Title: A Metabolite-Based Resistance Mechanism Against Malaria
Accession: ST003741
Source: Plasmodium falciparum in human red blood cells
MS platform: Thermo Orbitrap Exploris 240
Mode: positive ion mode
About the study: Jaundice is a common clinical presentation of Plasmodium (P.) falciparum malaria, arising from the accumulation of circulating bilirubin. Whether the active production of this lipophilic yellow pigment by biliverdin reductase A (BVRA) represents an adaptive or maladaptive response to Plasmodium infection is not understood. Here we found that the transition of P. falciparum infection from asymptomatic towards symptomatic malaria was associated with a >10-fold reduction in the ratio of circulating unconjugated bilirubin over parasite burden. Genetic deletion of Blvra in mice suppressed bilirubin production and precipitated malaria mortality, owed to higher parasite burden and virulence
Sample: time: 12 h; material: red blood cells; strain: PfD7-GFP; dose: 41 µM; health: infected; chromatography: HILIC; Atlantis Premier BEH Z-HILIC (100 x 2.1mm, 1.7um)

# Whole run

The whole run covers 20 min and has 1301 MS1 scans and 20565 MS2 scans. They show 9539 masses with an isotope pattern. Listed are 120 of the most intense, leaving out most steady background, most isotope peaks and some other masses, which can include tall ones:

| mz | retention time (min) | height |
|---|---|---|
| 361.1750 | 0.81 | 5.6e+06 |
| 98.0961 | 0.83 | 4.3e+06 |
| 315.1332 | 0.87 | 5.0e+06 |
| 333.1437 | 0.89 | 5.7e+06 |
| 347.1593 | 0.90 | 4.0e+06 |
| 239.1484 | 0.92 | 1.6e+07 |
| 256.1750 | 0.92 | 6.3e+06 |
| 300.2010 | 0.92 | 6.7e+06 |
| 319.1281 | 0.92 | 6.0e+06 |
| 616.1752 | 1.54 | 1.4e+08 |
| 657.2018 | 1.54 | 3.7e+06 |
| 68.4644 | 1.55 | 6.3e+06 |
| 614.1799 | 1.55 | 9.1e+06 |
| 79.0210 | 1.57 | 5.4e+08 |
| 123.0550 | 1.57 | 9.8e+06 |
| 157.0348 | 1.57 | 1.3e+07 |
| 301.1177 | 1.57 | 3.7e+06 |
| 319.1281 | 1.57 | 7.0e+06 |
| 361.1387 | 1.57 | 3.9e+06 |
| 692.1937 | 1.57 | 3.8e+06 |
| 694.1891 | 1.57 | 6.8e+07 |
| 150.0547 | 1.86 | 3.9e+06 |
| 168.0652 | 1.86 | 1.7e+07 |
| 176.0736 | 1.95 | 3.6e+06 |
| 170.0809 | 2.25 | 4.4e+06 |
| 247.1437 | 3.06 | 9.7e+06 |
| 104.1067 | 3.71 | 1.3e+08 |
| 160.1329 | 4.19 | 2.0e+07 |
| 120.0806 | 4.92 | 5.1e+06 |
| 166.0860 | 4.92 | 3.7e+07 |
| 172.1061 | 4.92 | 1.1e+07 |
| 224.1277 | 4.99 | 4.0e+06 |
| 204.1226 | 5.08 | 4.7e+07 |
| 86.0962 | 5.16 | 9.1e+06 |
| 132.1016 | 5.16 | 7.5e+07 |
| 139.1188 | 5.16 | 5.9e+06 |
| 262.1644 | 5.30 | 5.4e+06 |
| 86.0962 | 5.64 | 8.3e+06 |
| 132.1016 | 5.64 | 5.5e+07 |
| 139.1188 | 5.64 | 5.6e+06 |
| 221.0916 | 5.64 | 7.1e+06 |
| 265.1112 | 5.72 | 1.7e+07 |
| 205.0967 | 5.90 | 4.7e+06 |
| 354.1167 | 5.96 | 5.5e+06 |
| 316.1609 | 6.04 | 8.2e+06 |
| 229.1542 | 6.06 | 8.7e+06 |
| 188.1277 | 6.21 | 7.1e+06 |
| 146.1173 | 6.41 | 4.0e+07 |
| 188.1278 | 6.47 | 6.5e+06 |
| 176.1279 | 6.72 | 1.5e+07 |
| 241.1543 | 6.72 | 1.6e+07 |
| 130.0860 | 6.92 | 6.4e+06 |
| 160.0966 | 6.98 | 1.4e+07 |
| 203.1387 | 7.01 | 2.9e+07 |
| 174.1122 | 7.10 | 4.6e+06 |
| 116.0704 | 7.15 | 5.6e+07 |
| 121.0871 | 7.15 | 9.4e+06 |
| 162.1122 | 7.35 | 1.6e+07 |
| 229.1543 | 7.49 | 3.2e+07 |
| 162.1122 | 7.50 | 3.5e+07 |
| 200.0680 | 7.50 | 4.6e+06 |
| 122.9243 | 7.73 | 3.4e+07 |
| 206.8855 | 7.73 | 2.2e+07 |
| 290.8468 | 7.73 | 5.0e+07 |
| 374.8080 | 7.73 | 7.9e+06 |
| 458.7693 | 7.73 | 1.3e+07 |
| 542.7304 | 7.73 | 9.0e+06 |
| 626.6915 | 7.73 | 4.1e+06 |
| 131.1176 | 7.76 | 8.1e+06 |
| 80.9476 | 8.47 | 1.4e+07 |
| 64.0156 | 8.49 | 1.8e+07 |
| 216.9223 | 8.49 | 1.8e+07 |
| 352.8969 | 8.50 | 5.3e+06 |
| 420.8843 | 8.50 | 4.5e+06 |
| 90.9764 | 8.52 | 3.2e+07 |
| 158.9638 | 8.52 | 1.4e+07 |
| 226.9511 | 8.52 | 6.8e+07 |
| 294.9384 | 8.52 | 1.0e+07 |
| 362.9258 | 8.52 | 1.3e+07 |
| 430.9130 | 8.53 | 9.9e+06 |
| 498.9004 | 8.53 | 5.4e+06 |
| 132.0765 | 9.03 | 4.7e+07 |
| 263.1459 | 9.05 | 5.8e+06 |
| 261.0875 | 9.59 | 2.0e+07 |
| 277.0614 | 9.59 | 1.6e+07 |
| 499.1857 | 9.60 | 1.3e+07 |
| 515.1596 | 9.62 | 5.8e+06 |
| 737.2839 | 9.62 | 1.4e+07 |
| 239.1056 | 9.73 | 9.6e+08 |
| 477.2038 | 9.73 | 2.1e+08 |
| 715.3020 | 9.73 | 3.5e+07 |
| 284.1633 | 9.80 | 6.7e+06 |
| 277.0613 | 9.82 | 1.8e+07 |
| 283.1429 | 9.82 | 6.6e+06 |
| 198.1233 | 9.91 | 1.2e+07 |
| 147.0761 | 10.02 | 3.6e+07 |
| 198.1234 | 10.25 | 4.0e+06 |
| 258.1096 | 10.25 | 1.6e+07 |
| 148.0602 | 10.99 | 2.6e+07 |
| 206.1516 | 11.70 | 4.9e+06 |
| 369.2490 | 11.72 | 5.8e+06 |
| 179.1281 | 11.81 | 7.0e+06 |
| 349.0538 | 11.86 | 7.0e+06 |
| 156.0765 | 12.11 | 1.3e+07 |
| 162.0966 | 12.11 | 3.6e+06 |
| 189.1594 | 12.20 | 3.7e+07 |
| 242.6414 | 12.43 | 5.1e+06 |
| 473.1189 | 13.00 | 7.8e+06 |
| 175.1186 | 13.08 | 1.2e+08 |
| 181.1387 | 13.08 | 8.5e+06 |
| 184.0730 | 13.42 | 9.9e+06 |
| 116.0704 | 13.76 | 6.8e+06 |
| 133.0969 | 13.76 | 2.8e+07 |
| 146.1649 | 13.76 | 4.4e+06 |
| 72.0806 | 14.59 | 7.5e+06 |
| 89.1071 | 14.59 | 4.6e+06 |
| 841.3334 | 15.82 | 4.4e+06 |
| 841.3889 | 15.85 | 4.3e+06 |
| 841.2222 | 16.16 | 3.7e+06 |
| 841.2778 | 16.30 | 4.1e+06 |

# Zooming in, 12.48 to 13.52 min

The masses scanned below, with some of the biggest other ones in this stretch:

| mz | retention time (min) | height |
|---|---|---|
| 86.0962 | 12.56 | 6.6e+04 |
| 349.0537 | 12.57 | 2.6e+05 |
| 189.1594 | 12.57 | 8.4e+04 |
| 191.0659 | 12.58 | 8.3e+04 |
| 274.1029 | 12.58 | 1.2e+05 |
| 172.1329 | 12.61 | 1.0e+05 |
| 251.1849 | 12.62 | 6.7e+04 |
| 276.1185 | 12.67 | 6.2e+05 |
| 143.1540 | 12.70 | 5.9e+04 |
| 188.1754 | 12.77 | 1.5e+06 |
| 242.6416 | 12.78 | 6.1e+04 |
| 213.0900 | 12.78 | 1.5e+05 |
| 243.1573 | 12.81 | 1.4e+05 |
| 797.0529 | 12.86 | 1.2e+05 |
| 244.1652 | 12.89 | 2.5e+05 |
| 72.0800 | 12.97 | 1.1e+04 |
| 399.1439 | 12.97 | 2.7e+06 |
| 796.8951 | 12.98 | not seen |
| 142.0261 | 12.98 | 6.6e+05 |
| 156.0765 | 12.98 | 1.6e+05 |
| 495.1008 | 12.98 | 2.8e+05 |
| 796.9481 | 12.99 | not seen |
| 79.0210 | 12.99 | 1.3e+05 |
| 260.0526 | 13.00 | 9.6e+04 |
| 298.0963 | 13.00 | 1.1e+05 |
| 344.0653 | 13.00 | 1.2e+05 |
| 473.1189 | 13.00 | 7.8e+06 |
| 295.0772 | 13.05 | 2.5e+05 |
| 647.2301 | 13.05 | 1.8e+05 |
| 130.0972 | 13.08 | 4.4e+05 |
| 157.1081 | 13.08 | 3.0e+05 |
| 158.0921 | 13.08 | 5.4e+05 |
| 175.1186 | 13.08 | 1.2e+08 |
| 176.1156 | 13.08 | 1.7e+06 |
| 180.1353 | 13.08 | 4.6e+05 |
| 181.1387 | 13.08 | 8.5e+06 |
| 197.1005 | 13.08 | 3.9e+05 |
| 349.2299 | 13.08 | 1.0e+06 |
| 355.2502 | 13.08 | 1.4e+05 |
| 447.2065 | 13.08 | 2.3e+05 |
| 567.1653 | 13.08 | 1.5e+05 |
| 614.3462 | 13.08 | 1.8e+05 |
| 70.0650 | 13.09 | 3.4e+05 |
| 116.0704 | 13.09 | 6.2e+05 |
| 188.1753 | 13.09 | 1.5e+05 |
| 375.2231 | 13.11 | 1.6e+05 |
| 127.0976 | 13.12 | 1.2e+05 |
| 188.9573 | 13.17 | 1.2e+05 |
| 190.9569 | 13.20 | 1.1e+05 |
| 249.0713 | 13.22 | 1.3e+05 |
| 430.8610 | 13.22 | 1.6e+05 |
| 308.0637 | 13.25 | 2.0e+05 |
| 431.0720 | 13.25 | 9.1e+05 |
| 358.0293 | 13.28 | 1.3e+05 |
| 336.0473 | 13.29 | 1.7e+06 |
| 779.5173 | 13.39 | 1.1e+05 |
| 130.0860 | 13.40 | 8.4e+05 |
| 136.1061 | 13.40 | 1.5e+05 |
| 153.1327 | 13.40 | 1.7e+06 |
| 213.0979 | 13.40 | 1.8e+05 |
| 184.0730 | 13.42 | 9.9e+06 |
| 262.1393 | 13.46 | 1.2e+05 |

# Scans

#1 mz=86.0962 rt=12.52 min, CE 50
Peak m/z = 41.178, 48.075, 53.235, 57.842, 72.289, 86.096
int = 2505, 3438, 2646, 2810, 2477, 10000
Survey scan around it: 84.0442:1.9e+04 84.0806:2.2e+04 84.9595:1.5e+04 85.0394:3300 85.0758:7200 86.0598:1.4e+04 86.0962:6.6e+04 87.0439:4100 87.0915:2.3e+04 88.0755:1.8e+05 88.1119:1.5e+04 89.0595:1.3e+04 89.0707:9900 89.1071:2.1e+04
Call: Composition C5H12N+; not identified further. A better scan would help confirm this. Much of the strong signal is not assigned to this ion.

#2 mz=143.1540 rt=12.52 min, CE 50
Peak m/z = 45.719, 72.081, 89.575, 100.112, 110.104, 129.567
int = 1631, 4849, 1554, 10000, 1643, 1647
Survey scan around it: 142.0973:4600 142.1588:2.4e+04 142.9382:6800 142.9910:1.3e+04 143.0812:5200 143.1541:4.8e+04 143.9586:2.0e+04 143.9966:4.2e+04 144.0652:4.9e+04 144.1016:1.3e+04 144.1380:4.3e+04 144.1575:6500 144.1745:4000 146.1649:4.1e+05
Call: Ion C8H19N2+, likely [M+H]+ of C8H18N2; structure open. Confidence 0.83.
Annotated peaks:
- 100.112 C6H14N+ loss of C2H5N
- 72.081 C4H10N+ loss of C4H9N

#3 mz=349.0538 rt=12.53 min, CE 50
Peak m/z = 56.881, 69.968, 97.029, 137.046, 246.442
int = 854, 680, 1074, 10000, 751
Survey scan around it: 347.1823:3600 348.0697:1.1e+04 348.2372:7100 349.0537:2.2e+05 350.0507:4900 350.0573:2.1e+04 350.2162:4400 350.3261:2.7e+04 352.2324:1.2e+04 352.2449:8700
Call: [M+H]+ of C10H13N4O8P; probably Inosine-5'-monophosphate, O=c1nc[nH]c2c1ncn2C1OC(COP(=O)(O)O)C(O)C1O or a near isomer. Confidence 0.81.
Annotated peaks:
- 137.046 C5H5N4O+
- 97.029 C5H5O2+
Candidates for C10H13N4O8P [M+H]+, with the chance of each:
- Inosine-5'-monophosphate, O=c1nc[nH]c2c1ncn2C1OC(COP(=O)(O)O)C(O)C1O, p=0.30
- Inosine 2'-phosphate, O=c1nc[nH]c2c1ncn2C1OC(CO)C(O)C1OP(=O)(O)O, p=0.03
- something else, p=0.67

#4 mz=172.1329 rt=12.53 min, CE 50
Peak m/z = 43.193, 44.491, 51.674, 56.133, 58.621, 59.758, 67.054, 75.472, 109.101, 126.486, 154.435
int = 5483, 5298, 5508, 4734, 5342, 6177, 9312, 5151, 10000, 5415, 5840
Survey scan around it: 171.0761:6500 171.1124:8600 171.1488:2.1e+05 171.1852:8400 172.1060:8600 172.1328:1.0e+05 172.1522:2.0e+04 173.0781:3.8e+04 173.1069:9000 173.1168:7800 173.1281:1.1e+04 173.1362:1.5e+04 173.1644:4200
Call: Composition C9H18NO2+; not identified further. Much of the strong signal is not assigned to this ion.

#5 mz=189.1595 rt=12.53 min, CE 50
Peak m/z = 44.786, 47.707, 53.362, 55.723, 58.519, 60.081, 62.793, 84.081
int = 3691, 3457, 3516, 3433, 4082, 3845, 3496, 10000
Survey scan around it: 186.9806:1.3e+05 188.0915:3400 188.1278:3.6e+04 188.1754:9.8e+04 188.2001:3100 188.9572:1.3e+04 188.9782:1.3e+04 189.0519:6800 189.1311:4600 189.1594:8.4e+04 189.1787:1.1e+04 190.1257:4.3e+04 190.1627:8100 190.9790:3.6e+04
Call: Composition C9H21N2O2+; not identified further. Much of the strong signal is not assigned to this ion.

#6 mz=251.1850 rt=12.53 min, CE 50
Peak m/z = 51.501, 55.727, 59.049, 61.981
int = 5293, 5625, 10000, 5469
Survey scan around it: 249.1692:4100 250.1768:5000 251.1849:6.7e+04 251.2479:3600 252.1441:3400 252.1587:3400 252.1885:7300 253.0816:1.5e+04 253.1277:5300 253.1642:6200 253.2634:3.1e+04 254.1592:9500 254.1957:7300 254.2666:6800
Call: Composition C12H27O5+; not identified further. A better scan would help confirm this. Much of the strong signal is not assigned to this ion.

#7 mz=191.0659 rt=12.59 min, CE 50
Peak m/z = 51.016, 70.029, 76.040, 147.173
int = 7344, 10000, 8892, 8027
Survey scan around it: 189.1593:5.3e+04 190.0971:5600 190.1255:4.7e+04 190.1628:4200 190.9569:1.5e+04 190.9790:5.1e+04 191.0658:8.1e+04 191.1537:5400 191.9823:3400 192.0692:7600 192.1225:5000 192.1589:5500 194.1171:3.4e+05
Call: Composition C6H11N2O5+; not identified further. Confidence 0.95.
Annotated peaks:
- 76.040 C2H6NO2+ loss of C4H5NO3
- 70.029 C3H4NO+ loss of C3H7NO4
Candidates for C6H10N2O5 [M+H]+, with the chance of each:
- H-ASP(GLY-OH)-OH, NC(CC(=O)NCC(=O)O)C(=O)O, p=0.37
- NC(CC(=O)O)C(=O)NCC(=O)O, p=0.20
- 4-amino-2-[(2-hydroxyacetyl)amino]-4-oxobutanoic acid, NC(=O)CC(NC(=O)CO)C(=O)O, p=0.06
- something else, p=0.37

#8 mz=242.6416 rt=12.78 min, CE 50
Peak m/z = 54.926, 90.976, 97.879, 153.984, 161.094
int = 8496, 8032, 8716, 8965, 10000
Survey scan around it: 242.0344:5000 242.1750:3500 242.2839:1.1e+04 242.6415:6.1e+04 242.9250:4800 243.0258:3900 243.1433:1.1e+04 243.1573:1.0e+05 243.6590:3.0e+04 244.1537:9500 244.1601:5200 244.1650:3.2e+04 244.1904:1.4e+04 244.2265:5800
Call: Reads as inorganic or metal-containing ion. Confidence 0.65.

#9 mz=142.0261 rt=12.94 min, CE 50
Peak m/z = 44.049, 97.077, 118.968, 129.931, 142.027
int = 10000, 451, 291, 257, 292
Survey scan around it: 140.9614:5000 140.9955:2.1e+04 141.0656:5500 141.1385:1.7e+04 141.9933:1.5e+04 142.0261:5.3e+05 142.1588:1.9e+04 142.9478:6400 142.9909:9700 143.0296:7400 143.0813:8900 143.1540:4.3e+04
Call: Composition C2H9NO4P+; not identified further. Confidence 1.00.
Annotated peaks:
- 142.027 precursor
- 44.049 C2H6N+ loss of H3PO4
Candidates for C2H8NO4P [M+H]+, with the chance of each:
- Ethanolamine phosphate, NCCOP(=O)(O)O, p=0.30
- something else, p=0.70

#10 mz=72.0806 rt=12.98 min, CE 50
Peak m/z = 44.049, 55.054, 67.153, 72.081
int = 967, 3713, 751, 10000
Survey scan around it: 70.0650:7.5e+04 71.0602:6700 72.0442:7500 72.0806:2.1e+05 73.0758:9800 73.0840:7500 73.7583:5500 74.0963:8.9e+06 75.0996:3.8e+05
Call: Ion C4H10N+, likely [M+H]+ of C4H9N; structure open. Confidence 0.88.
Annotated peaks:
- 72.081 precursor
- 55.054 C4H7+ loss of NH3
- 44.049 C2H6N+ loss of C2H4
Candidates, with the chance of each:
- Pyrrolidine, C1CCNC1 as [M+H]+, p=0.22
- 1-aminobutan-2-ol, CCC(O)CN as [M+H-H2O]+, p=0.03
- something else, p=0.75

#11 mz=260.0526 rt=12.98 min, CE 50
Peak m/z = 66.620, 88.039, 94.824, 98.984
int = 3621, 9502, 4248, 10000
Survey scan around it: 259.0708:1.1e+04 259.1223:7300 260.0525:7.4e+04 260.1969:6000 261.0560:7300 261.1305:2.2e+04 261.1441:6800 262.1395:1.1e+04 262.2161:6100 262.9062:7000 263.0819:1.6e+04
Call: Ion C6H15NO8P+, likely [M+H]+ of C6H14NO8P; structure open. Confidence 0.85. Likely class: Glycerophospholipids.
Annotated peaks:
- 98.984 H4O4P+ loss of C6H11NO4
- 88.039 C3H6NO2+ loss of C3H9O6P
Candidates for C6H14NO8P [M+H]+, with the chance of each:
- glycero-3-phosphoserine, NC(COP(=O)(O)OCC(O)CO)C(=O)O, p=0.41
- NC(COP(=O)(O)OC(CO)CO)C(=O)O, p=0.07
- something else, p=0.52

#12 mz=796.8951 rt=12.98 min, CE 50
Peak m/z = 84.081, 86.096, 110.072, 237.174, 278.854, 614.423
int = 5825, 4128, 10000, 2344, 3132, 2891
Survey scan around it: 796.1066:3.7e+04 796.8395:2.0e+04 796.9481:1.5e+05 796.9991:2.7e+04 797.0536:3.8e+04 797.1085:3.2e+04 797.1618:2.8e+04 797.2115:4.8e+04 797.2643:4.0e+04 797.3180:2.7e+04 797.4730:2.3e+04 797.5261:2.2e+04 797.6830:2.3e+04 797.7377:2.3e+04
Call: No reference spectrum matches. No formula scored well. Low-mass fragments fit 110.072 C5H8N3+, 86.096 C5H12N+, 84.081 C5H10N+.

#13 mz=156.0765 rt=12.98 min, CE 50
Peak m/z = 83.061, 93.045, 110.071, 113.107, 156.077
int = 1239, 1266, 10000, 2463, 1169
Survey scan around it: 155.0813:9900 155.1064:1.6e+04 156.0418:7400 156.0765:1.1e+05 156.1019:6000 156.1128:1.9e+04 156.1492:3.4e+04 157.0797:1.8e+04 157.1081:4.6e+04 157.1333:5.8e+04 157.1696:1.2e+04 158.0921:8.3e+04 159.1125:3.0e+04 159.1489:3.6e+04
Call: Likely histidine, NC(Cc1c[nH]cn1)C(=O)O (C6H9N3O2, [M+H]+). Confidence 0.86. Likely class: Carboxylic acids and derivatives.
Annotated peaks:
- 156.077 precursor
- 110.071 C5H8N3+ histidine immonium
- 93.045 C5H5N2+ loss of CH5NO2
- 83.061 C4H7N2+ from *Cc1c[nH]cn1
Candidates for C6H9N3O2 [M+H]+, with the chance of each:
- histidine, NC(Cc1c[nH]cn1)C(=O)O, p=0.86
- something else, p=0.14

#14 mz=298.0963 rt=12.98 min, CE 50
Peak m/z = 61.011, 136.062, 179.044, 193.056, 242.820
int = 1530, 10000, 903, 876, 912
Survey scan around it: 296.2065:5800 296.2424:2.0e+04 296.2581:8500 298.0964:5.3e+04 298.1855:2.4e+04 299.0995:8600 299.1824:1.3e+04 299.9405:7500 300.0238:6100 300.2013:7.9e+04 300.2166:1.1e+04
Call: Tentatively 5'-methylthioadenosine, CSCC1OC(n2cnc3c(N)ncnc32)C(O)C1O or a related isomer (C11H15N5O3S, [M+H]+). Confidence 0.53.
Annotated peaks:
- 179.044 C8H7N2O3+ loss of C3H9N3S
- 136.062 C5H6N5+ loss of C6H10O3S
- 61.011 C2H5S+
Candidates for C11H15N5O3S [M+H]+, with the chance of each:
- 5'-methylthioadenosine, CSCC1OC(n2cnc3c(N)ncnc32)C(O)C1O, p=0.34
- something else, p=0.66

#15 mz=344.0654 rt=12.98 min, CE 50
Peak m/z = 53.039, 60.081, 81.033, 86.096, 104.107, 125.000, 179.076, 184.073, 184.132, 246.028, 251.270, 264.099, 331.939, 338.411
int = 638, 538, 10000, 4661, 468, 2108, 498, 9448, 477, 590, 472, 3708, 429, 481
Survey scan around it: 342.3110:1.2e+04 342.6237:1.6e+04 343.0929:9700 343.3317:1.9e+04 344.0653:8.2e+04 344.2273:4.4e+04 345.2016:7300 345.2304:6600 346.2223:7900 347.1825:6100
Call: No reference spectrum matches. Tentative formulas, best first: C10H20NO8P2+, score 0.27. Losses from the precursor: HPO3 to 264.099. Low-mass fragments fit 86.096 C5H12N+, 81.033 C5H5O+, 60.081 C3H10N+, 53.039 C4H5+.

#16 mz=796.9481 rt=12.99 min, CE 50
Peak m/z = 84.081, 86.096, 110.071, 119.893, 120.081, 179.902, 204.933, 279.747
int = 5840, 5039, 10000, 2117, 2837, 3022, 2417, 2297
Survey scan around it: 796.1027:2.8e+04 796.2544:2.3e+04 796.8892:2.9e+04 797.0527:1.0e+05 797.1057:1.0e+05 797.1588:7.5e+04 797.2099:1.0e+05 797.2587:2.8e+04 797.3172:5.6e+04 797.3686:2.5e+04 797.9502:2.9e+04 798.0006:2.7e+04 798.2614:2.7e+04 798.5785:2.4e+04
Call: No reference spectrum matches. No formula scored well. Low-mass fragments fit 120.081 C8H10N+, 110.071 C5H8N3+, 86.096 C5H12N+, 84.081 C5H10N+.

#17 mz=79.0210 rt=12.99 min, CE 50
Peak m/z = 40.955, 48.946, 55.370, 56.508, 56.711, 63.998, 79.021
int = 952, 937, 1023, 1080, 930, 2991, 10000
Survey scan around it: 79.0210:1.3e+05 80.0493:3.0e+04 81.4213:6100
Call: Ion C2H7OS+, likely [M+H]+ of C2H6OS; structure open.

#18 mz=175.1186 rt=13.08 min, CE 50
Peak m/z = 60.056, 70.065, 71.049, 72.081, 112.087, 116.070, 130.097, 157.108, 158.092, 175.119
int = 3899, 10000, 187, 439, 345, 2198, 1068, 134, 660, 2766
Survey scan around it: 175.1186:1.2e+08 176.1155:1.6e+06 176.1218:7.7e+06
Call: [M+H]+, C6H14N4O2, N=C(N)NCCCC(N)C(=O)O, Arginine [level 2] Isomers are not excluded. Class: Carboxylic acids and derivatives.
Annotated peaks:
- 175.119 precursor
- 158.092 C6H12N3O2+ loss of NH3
- 130.097 C5H12N3O+ loss of CH3NO
- 116.070 C5H10NO2+ from *CCCC(N)C(=O)O
- 112.087 C5H10N3+ loss of CH5NO2
- 72.081 C4H10N+ loss of C2H5N3O2
- 71.049 C4H7O+ loss of C2H8N4O
- 70.065 C4H8N+ loss of C2H7N3O2

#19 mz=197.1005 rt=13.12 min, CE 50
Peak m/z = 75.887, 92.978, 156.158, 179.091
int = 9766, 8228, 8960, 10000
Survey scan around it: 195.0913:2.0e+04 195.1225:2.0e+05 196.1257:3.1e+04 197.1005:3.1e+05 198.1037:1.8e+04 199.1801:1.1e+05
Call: Comes out with scan 18, and together they fit one molecule, C6H14N4O2, as [M+H]+ there and [M+Na]+ here. So this ion is probably C6H14N4NaO2+.

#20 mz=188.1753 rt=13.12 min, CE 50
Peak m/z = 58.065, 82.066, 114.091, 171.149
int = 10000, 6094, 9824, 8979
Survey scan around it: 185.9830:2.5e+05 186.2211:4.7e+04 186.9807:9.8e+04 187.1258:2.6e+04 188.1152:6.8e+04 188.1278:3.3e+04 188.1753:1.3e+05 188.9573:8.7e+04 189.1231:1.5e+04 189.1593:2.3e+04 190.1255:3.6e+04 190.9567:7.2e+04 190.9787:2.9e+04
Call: Ion C9H22N3O+, likely [M+H]+ of C9H21N3O; structure open. Confidence 0.89.
Annotated peaks:
- 171.149 C9H19N2O+ loss of NH3
- 114.091 C6H12NO+ loss of C3H10N2
- 82.066 C5H8N+
- 58.065 C3H8N+ loss of C6H14N2O
Candidates for C9H21N3O [M+H]+, with the chance of each:
- N8-Acetylspermidine, CC(=O)NCCCCNCCCN, p=0.09
- N-[3-(3-aminopropylamino)propyl]propanamide, CCC(=O)NCCCNCCCN, p=0.04
- N1-Acetylspermidine, CC(=O)NCCCNCCCCN, p=0.04
- something else, p=0.83

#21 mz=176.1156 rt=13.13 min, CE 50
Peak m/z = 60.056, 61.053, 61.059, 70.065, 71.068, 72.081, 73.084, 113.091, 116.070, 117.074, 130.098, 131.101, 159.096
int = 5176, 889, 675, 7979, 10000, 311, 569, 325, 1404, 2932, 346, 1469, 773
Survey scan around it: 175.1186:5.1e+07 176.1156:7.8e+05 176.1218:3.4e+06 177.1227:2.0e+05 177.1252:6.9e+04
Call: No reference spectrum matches. No formula scored well. Low-mass fragments fit 116.070 C5H10NO2+, 70.065 C4H8N+. The spectrum may be mixed.

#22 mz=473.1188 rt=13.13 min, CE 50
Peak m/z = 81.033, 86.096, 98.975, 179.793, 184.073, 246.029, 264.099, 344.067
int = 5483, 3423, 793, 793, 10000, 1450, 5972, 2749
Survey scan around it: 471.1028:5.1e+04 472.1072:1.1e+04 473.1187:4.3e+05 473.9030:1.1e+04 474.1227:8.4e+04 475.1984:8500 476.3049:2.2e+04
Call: Ion C14H27N4O10P2+, likely [M+H]+ of C14H26N4O10P2; structure open. Confidence 0.78. Likely class: Organooxygen compounds.
Annotated peaks:
- 344.067 C13H18N2O5P2+•
- 264.099 C10H19NO5P+
- 184.073 C5H15NO4P+
- 86.096 C5H12N+
- 81.033 C5H5O+
Candidates for C14H26N4O10P2 [M+H]+, with the chance of each:
- C[N+](C)(C)CCOP(=O)(O)OP(=O)([O-])OCC1OC(n2ccc(N)nc2=O)CC1O, p=0.31
- something else, p=0.69

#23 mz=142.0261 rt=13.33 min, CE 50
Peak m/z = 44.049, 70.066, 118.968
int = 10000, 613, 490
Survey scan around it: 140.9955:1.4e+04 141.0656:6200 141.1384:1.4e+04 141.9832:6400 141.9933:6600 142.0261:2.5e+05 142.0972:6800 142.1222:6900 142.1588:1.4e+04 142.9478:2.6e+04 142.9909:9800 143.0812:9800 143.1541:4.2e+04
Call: Ion C2H9NO4P+, likely [M+H]+ of C2H8NO4P; structure open. Confidence 0.73.
Annotated peaks:
- 44.049 C2H6N+ loss of H3PO4
Candidates for C2H8NO4P [M+H]+, with the chance of each:
- Ethanolamine phosphate, NCCOP(=O)(O)O, p=0.15
- something else, p=0.85

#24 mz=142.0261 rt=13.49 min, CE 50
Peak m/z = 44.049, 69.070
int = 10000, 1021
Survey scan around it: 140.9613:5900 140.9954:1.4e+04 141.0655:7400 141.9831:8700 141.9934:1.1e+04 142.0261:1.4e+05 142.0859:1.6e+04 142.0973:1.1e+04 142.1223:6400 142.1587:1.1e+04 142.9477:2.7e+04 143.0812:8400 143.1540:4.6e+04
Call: Composition C2H9NO4P+; not identified further. Confidence 0.99.
Annotated peaks:
- 44.049 C2H6N+ loss of H3PO4
Candidates for C2H8NO4P [M+H]+, with the chance of each:
- Ethanolamine phosphate, NCCOP(=O)(O)O, p=0.15
- something else, p=0.85

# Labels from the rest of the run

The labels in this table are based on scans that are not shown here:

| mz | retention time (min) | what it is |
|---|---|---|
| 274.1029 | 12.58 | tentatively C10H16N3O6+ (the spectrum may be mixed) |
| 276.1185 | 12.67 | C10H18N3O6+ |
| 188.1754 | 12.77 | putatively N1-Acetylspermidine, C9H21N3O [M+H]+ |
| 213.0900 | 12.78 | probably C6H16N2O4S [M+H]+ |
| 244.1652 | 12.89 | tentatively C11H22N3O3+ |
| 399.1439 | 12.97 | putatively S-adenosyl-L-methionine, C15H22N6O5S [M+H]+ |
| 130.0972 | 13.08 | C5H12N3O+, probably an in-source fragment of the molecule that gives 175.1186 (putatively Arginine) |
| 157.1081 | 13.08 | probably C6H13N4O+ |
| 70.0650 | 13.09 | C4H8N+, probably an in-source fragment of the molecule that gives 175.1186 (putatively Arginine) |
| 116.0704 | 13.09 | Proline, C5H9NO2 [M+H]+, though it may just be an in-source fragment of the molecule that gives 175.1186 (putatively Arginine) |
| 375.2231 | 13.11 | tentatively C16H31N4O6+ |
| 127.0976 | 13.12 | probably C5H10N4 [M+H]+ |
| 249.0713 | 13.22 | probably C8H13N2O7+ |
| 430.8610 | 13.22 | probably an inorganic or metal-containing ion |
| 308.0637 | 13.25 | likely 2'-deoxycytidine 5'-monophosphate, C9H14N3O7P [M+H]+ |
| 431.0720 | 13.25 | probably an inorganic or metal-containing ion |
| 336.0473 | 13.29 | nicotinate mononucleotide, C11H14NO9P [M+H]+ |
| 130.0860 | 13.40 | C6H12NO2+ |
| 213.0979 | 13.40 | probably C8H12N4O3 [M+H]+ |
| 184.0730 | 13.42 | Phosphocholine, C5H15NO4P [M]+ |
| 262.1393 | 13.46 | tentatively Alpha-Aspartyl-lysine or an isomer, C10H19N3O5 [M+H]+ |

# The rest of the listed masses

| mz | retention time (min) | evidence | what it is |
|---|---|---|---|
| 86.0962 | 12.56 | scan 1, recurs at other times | probably C5H12N+ (the spectrum may be mixed) (perhaps background, or a peak's tail) |
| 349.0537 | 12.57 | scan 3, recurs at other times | likely Inosine-5'-monophosphate or an isomer, C10H13N4O8P [M+H]+ (perhaps background, or a peak's tail) |
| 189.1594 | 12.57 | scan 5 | probably C9H21N2O2+ (the spectrum may be mixed) |
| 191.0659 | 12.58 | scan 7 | C6H11N2O5+ |
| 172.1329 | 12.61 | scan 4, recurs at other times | probably C9H18NO2+ (the spectrum may be mixed) (perhaps background, or a peak's tail) |
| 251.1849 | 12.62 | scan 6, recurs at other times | probably C12H27O5+ (the spectrum may be mixed) (perhaps background, or a peak's tail) |
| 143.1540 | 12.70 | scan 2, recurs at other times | probably C8H18N2 [M+H]+ (perhaps background, or a peak's tail) |
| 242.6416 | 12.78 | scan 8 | probably an inorganic or metal-containing ion |
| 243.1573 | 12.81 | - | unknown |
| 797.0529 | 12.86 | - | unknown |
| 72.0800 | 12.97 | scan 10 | probably C4H9N [M+H]+ |
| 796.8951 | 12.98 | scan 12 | unknown |
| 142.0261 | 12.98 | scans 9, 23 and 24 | probably C2H8NO4P [M+H]+ |
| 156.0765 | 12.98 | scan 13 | likely histidine, C6H9N3O2 [M+H]+ |
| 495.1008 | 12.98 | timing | probably [M+Na]+ of the molecule that gives 473.1189 (C14H26N4O10P2) |
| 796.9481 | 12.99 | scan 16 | unknown |
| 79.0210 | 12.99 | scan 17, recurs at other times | probably C2H6OS [M+H]+ (perhaps background, or a peak's tail) |
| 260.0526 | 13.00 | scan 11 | probably C6H14NO8P [M+H]+ |
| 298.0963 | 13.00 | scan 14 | tentatively 5'-methylthioadenosine or an isomer, C11H15N5O3S [M+H]+ |
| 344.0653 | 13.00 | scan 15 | unknown |
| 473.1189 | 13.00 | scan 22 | probably C14H26N4O10P2 [M+H]+ |
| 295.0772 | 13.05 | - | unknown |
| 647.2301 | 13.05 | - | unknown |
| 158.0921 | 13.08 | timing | probably [M+H-NH3]+ of the molecule that gives 175.1186 (putatively Arginine) |
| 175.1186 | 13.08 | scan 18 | putatively Arginine, C6H14N4O2 [M+H]+ |
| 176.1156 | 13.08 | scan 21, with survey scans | probably an isotope peak of 175.1186 |
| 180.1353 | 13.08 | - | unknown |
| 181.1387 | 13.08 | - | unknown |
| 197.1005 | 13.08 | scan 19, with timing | probably [M+Na]+ of the molecule that gives 175.1186 (putatively Arginine) |
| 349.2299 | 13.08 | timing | probably [2M+H]+ of the molecule that gives 175.1186 (putatively Arginine) |
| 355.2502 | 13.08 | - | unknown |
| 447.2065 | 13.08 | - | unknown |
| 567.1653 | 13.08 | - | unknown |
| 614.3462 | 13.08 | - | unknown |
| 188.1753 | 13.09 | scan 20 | probably C9H21N3O [M+H]+ |
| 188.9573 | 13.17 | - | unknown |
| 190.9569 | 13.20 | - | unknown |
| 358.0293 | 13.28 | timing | probably [M+Na]+ of the molecule that gives 336.0473 (nicotinate mononucleotide) |
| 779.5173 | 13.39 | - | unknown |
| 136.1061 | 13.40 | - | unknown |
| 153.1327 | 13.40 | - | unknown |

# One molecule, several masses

- At 13.00 min, 2 masses probably come from one molecule, C14H26N4O10P2: 473.1189 [M+H]+ and 495.1008 [M+Na]+.
- At 13.08 min, 6 masses probably come from one molecule, putatively Arginine (C6H14N4O2): 175.1186 [M+H]+, 197.1005 [M+Na]+, 349.2299 [2M+H]+, 158.0921 [M+H-NH3]+, 70.0650 fragment and 130.0972 fragment.
- At 13.29 min, 2 masses probably come from one molecule, nicotinate mononucleotide (C11H14NO9P): 336.0473 [M+H]+ and 358.0293 [M+Na]+.